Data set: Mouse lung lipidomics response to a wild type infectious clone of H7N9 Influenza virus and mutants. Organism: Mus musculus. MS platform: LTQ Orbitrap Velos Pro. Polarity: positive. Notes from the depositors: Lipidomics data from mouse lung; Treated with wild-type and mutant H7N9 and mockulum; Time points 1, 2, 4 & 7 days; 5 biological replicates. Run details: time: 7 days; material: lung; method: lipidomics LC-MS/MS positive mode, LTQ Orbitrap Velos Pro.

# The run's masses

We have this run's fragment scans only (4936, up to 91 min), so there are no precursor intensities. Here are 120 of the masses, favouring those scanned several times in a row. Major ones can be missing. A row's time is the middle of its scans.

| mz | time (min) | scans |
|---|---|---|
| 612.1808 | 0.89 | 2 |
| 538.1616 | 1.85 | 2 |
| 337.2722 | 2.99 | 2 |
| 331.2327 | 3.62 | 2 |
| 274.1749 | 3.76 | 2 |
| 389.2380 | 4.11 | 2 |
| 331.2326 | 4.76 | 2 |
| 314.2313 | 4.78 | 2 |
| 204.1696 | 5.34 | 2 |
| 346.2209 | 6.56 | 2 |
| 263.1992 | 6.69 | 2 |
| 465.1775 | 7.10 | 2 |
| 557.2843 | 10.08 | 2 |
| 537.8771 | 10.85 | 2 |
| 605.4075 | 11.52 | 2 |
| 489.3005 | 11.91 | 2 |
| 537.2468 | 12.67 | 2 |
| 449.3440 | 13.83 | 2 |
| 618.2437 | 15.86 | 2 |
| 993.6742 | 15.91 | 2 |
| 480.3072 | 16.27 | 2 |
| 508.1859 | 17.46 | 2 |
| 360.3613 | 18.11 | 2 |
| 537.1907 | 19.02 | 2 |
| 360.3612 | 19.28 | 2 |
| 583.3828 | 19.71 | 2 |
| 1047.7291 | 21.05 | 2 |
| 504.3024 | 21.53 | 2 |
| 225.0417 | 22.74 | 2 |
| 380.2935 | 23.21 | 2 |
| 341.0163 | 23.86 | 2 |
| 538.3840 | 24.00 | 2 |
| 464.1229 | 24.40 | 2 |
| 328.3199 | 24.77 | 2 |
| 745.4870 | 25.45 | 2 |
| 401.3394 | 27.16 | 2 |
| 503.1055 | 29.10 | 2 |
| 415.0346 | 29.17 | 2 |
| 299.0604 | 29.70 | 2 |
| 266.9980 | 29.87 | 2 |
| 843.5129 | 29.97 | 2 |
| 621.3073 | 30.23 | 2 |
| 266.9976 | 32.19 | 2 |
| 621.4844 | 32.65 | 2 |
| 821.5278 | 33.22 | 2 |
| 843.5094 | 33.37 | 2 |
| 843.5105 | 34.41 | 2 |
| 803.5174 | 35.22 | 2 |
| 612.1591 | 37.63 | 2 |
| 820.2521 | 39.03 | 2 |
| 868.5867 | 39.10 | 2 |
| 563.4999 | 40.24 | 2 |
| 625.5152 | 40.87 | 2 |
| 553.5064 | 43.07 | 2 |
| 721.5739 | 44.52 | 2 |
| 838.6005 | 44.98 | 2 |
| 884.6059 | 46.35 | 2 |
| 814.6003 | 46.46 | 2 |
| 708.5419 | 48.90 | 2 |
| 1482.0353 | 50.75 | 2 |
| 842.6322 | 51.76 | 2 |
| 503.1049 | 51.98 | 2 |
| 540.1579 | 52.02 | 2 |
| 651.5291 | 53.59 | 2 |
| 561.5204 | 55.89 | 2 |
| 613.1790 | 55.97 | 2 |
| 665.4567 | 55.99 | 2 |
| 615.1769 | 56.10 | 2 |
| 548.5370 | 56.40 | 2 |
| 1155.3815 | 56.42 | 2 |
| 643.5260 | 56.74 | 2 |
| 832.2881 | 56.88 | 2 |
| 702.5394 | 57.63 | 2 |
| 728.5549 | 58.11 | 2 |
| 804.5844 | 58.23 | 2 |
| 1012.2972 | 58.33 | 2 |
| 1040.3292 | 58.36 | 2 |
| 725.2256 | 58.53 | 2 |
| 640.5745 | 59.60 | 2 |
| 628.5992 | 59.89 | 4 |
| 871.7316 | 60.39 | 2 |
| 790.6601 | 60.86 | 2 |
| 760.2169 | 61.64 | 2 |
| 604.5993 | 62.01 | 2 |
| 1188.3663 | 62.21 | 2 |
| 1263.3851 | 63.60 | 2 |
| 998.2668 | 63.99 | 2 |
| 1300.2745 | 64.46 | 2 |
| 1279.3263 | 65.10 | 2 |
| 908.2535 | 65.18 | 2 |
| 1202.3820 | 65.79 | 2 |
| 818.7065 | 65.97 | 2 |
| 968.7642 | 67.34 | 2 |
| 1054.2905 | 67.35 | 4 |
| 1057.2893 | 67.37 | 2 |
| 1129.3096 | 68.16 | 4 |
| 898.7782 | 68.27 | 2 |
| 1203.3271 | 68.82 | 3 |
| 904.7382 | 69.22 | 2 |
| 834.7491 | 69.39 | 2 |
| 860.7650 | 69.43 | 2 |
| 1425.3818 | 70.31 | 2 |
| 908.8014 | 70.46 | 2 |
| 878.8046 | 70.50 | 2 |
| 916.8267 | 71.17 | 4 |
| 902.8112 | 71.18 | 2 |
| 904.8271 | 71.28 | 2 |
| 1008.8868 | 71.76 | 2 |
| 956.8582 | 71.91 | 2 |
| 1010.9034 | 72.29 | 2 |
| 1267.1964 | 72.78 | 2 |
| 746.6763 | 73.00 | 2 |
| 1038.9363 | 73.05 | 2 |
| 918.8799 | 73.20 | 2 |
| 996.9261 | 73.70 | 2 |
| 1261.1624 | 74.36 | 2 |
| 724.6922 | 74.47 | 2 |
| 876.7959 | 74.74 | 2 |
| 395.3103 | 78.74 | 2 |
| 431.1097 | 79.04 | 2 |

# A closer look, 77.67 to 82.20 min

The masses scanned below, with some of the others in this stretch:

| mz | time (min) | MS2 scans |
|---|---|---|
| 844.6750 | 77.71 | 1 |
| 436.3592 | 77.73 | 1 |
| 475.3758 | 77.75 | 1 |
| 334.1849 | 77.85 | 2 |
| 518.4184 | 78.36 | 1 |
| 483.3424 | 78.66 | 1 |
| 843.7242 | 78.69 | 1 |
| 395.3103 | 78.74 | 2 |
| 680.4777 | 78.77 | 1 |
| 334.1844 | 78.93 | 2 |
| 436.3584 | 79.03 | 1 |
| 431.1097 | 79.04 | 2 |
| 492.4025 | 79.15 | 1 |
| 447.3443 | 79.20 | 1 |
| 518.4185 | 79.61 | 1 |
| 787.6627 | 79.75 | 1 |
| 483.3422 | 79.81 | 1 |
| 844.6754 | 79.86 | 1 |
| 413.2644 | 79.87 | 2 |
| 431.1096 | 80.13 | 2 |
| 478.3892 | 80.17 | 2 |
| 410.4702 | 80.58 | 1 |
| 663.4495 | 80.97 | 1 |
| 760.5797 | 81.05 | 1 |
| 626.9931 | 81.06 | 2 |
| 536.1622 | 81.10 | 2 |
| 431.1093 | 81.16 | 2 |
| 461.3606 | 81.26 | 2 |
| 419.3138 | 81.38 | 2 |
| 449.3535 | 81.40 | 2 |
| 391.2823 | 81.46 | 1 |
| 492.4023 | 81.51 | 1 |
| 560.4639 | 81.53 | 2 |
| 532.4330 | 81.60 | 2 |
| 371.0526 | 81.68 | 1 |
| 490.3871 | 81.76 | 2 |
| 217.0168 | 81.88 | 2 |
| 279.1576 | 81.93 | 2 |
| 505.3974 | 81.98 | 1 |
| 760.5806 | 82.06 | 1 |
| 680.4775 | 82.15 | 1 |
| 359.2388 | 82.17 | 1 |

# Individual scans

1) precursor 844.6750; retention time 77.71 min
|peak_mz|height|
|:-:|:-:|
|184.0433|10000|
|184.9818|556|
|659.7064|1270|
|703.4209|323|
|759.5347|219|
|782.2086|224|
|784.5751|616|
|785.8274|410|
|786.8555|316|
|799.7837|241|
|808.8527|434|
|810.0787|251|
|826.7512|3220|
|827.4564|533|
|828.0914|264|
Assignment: Tentative composition C48H95NO8P+. Estimated probability 0.59. Class: Glycerophospholipids.
Peaks:
  659.7064: C46H91O+

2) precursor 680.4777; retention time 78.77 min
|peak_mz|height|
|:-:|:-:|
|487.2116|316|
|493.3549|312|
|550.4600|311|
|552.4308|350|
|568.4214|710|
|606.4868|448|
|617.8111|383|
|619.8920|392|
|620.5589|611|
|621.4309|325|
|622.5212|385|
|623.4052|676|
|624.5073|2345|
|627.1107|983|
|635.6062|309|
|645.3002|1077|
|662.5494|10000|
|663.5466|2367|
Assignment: Tentative composition C42H67NO4P+. Another ion of the same compound would help confirm this. Some main peaks are unassigned, so the spectrum may be mixed.

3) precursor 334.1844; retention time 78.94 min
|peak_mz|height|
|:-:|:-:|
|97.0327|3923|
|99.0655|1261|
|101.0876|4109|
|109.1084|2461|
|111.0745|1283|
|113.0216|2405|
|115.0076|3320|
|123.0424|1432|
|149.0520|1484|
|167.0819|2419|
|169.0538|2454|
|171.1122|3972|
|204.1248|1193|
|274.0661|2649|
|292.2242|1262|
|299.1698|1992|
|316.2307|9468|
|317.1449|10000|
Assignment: Fragments with one fitting formula: 171.1122 C8H15N2O2+, 99.0655 C3H7N4+.

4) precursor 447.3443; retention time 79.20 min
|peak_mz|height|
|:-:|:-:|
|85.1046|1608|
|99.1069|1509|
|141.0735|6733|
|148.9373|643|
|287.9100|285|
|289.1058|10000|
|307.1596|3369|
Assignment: Tentative composition C28H47O4+. Some main peaks are unassigned, so the spectrum may be mixed.

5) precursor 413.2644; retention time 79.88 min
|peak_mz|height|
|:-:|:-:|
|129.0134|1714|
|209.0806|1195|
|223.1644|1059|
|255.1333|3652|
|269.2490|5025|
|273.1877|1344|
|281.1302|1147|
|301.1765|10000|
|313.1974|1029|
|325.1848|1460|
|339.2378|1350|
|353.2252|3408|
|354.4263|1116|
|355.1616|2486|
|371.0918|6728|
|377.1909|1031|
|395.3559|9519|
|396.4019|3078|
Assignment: Tentative composition C24H38NaO4+.

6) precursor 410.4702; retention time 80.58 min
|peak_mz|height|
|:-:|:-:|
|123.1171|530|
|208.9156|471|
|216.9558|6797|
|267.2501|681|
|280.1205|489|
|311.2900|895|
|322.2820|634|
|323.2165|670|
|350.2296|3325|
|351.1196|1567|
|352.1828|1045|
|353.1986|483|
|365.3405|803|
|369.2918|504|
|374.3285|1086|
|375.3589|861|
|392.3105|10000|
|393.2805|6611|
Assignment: Tentative composition C28H60N+. Some main peaks are unassigned, so the spectrum may be mixed.

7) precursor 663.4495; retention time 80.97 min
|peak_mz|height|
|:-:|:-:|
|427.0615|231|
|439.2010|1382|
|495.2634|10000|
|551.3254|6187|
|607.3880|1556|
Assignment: [M+H]+ of C42H63O4P, probably Tris(2,4-di-tert-butylphenyl)phosphate, CC(C)(C)c1ccc(OP(=O)(Oc2ccc(C(C)(C)C)cc2C(C)(C)C)Oc2ccc(C(C)(C)C)cc2C(C)(C)C)c(C(C)(C)C)c1. Estimated probability 0.80. Class: Organic phosphoric acids and derivatives.
Peaks:
  607.3880: C38H56O4P+
  551.3254: C34H48O4P+
  495.2634: C30H40O4P+
  439.2010: C26H32O4P+
Candidates for C42H63O4P [M+H]+, with the chance of each:
  Tris(2,4-di-tert-butylphenyl)phosphate, CC(C)(C)c1ccc(OP(=O)(Oc2ccc(C(C)(C)C)cc2C(C)(C)C)Oc2ccc(C(C)(C)C)cc2C(C)(C)C)c(C(C)(C)C)c1 (80%)
  tris(3,5-ditert-butylphenyl) phosphate, CC(C)(C)c1cc(OP(=O)(Oc2cc(C(C)(C)C)cc(C(C)(C)C)c2)Oc2cc(C(C)(C)C)cc(C(C)(C)C)c2)cc(C(C)(C)C)c1 (4%)
  other (16%)

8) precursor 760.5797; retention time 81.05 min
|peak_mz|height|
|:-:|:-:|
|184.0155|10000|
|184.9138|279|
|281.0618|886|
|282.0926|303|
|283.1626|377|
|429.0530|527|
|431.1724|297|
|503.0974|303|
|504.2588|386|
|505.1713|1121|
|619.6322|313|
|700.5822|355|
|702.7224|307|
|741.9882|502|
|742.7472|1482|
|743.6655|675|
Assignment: Tentatively the lipid PC 34:1 (C42H82NO8P, [M+H]+). Estimated probability 0.61.
Peaks:
  184.0155: C7H7NO3P+

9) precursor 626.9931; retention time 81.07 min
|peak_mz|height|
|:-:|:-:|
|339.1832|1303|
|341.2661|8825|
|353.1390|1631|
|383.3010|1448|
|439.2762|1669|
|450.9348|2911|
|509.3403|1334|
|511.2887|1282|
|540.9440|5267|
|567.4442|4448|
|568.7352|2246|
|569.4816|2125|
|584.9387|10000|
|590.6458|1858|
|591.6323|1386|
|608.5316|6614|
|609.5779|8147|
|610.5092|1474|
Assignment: Reads as inorganic or metal-containing ion. A better scan would help confirm this. Estimated probability 0.78.

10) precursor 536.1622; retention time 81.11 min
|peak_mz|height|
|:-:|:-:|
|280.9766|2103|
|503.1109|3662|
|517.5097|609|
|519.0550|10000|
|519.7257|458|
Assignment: Reads as siloxane background ion. A better scan would help confirm this. Estimated probability 0.93.

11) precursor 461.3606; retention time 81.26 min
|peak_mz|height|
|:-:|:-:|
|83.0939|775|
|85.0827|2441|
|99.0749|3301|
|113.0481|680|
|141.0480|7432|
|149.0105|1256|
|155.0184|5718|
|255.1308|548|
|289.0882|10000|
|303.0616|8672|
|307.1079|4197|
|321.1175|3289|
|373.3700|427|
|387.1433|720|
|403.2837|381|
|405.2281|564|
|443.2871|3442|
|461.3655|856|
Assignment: Ion formula C29H49O4+; adduct and structure open. A better scan would help confirm this. Some main peaks are unassigned, so the spectrum may be mixed.

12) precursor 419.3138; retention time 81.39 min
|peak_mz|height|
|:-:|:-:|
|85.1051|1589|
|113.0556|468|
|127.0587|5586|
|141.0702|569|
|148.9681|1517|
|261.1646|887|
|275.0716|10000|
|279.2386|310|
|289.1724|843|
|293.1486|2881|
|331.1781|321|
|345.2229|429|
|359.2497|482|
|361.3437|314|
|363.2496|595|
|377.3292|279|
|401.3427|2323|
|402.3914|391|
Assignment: Ion formula C26H43O4+; adduct and structure open. A better scan would help confirm this. Some main peaks are unassigned, so the spectrum may be mixed.

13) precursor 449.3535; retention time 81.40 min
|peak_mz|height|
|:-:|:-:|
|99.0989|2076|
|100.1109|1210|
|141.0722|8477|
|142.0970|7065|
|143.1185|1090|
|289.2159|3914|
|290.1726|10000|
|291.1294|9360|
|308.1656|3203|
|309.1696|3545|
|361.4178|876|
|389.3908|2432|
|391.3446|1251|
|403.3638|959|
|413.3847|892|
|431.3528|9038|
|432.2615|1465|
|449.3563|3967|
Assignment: Fragments with one fitting formula: 142.0970 C6H12N3O+, 100.1109 C6H14N+.

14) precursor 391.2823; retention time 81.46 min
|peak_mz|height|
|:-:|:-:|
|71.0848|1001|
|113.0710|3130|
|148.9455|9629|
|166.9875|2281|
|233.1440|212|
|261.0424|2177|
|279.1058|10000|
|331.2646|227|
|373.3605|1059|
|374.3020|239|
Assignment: Fragments with one fitting formula: 113.0710 C5H9N2O+, 71.0848 C5H11+.

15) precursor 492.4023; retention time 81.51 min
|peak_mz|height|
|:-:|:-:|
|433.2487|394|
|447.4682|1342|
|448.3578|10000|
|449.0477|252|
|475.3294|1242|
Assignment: Tentative composition C30H54NO4+. A better scan would help confirm this.

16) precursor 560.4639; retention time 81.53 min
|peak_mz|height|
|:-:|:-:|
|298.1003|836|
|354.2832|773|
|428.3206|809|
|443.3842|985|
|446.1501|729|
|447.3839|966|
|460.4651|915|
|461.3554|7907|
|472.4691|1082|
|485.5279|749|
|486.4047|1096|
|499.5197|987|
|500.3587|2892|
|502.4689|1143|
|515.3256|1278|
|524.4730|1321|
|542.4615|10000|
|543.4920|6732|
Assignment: Tentative composition C35H62NO4+. A better scan would help confirm this.

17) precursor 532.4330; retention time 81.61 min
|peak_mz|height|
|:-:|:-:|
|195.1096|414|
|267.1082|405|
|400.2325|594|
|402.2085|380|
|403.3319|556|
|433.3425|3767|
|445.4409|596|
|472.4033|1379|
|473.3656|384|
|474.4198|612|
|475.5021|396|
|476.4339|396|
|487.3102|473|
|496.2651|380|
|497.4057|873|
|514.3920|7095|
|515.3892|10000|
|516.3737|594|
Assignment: Tentative composition C33H58NO4+. A better scan would help confirm this. Some main peaks are unassigned, so the spectrum may be mixed.

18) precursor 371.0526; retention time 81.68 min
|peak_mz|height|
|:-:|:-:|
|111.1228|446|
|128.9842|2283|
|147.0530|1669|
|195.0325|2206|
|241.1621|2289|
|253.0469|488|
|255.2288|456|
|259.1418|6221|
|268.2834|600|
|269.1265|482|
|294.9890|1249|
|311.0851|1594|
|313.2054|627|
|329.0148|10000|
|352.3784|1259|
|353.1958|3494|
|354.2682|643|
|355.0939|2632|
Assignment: Reads as metal adduct ion. A better scan would help confirm this. Estimated probability 0.76.

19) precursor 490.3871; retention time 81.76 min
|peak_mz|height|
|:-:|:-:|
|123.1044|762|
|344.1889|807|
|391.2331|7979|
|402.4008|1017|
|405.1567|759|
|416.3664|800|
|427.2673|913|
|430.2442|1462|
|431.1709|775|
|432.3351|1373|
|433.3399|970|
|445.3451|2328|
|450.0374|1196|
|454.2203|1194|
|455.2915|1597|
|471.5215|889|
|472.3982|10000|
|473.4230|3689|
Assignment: Tentative composition C30H52NO4+. Some main peaks are unassigned, so the spectrum may be mixed.

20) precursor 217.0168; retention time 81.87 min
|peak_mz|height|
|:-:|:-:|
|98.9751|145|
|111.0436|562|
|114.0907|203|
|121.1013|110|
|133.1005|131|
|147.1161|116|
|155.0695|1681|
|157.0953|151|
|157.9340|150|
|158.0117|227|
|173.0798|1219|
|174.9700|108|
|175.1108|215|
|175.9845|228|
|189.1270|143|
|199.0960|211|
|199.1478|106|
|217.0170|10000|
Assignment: Fragments with one fitting formula: 111.0436 C6H7O2+.

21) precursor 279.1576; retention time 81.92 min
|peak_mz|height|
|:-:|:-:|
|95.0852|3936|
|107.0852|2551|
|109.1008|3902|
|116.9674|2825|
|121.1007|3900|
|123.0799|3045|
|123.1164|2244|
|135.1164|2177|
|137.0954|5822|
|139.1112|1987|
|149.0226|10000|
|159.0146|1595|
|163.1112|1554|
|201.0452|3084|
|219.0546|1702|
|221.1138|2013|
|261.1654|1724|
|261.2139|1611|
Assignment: Ion formula C16H23O4+; adduct and structure open. Estimated probability 1.00.
Peaks:
  163.1112: C11H15O+
  149.0226: C8H5O3+
  139.1112: C9H15O+
  137.0954: C9H13O+
  135.1164: C10H15+
  123.1164: C9H15+
  123.0799: C8H11O+
  121.1007: C9H13+
  109.1008: C8H13+
  107.0852: C8H11+
  95.0852: C7H11+

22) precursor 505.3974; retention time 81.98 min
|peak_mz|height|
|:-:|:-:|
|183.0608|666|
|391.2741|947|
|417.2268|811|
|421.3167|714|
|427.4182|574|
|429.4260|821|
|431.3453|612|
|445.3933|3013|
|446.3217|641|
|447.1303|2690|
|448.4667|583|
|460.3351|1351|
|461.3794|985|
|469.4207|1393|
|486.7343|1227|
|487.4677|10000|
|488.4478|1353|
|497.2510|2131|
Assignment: Tentative composition C30H53N2O4+. A better scan would help confirm this. Some main peaks are unassigned, so the spectrum may be mixed.

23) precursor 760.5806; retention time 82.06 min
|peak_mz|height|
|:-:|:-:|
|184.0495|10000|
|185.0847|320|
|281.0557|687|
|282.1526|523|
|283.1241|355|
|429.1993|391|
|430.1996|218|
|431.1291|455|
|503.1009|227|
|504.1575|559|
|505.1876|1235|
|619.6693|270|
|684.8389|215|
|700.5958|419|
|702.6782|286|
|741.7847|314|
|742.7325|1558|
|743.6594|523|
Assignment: Ion formula C42H83NO8P+; adduct and structure open. Estimated probability 0.90. Class: Glycerophospholipids.
Peaks:
  281.0557: C13H14O5P+

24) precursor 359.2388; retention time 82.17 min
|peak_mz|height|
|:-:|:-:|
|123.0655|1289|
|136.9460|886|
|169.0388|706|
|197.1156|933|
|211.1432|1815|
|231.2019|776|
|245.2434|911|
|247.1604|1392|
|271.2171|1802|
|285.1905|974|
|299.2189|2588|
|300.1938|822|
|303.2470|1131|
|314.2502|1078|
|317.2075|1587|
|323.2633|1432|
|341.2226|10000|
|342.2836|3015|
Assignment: Losses from the precursor: HCl to 323.2633, C2H4O2 to 299.2189.

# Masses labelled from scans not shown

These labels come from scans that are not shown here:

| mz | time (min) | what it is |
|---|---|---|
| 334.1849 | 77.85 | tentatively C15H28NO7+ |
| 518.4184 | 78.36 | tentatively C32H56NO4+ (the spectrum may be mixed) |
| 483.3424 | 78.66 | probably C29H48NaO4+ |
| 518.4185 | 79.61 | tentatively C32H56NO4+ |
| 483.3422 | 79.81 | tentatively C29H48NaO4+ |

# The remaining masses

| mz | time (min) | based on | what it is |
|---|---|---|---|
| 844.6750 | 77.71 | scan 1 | tentatively C48H95NO8P+ |
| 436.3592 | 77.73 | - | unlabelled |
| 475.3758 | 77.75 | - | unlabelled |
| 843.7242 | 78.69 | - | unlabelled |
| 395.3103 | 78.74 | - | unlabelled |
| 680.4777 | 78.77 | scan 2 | tentatively C42H67NO4P+ (the spectrum may be mixed) |
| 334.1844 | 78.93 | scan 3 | unlabelled |
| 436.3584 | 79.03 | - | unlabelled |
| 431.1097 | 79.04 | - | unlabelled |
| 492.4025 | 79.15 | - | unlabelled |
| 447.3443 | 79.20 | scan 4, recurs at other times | tentatively C28H47O4+ (the spectrum may be mixed) (perhaps background, or a peak's tail) |
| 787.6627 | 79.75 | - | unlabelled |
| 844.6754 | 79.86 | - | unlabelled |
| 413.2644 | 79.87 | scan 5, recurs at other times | tentatively C24H38NaO4+ (perhaps background, or a peak's tail) |
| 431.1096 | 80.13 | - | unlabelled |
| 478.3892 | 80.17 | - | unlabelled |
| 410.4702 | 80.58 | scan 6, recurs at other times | tentatively C28H60N+ (the spectrum may be mixed) (perhaps background, or a peak's tail) |
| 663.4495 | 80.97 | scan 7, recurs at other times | likely Tris(2,4-di-tert-butylphenyl)phosphate, C42H63O4P [M+H]+, usually a lab contaminant (perhaps background, or a peak's tail) |
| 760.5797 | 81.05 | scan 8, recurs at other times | tentatively PC 34:1, C42H82NO8P [M+H]+ (perhaps background, or a peak's tail) |
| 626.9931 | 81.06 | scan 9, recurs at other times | probably an inorganic or metal-containing ion (perhaps background, or a peak's tail) |
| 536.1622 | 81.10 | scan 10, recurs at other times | probably a siloxane background ion (perhaps background, or a peak's tail) |
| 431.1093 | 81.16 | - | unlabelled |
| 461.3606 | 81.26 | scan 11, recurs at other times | probably C29H49O4+ (the spectrum may be mixed) (perhaps background, or a peak's tail) |
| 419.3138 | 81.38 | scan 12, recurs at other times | probably C26H43O4+ (the spectrum may be mixed) (perhaps background, or a peak's tail) |
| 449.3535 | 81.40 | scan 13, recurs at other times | unlabelled (perhaps background, or a peak's tail) |
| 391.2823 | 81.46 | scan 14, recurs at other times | unlabelled (perhaps background, or a peak's tail) |
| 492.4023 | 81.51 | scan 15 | tentatively C30H54NO4+ |
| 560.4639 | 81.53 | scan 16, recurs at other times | tentatively C35H62NO4+ (perhaps background, or a peak's tail) |
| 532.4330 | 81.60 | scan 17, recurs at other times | tentatively C33H58NO4+ (the spectrum may be mixed) (perhaps background, or a peak's tail) |
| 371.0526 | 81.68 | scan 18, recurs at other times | probably a metal adduct ion (perhaps background, or a peak's tail) |
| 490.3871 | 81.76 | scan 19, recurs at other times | tentatively C30H52NO4+ (the spectrum may be mixed) (perhaps background, or a peak's tail) |
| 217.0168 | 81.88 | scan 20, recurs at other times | unlabelled (perhaps background, or a peak's tail) |
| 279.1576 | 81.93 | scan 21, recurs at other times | C16H23O4+ (perhaps background, or a peak's tail) |
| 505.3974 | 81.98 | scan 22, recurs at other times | tentatively C30H53N2O4+ (the spectrum may be mixed) (perhaps background, or a peak's tail) |
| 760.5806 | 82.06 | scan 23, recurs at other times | C42H83NO8P+ (perhaps background, or a peak's tail) |
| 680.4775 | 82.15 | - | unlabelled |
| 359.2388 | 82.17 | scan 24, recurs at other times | unlabelled (perhaps background, or a peak's tail) |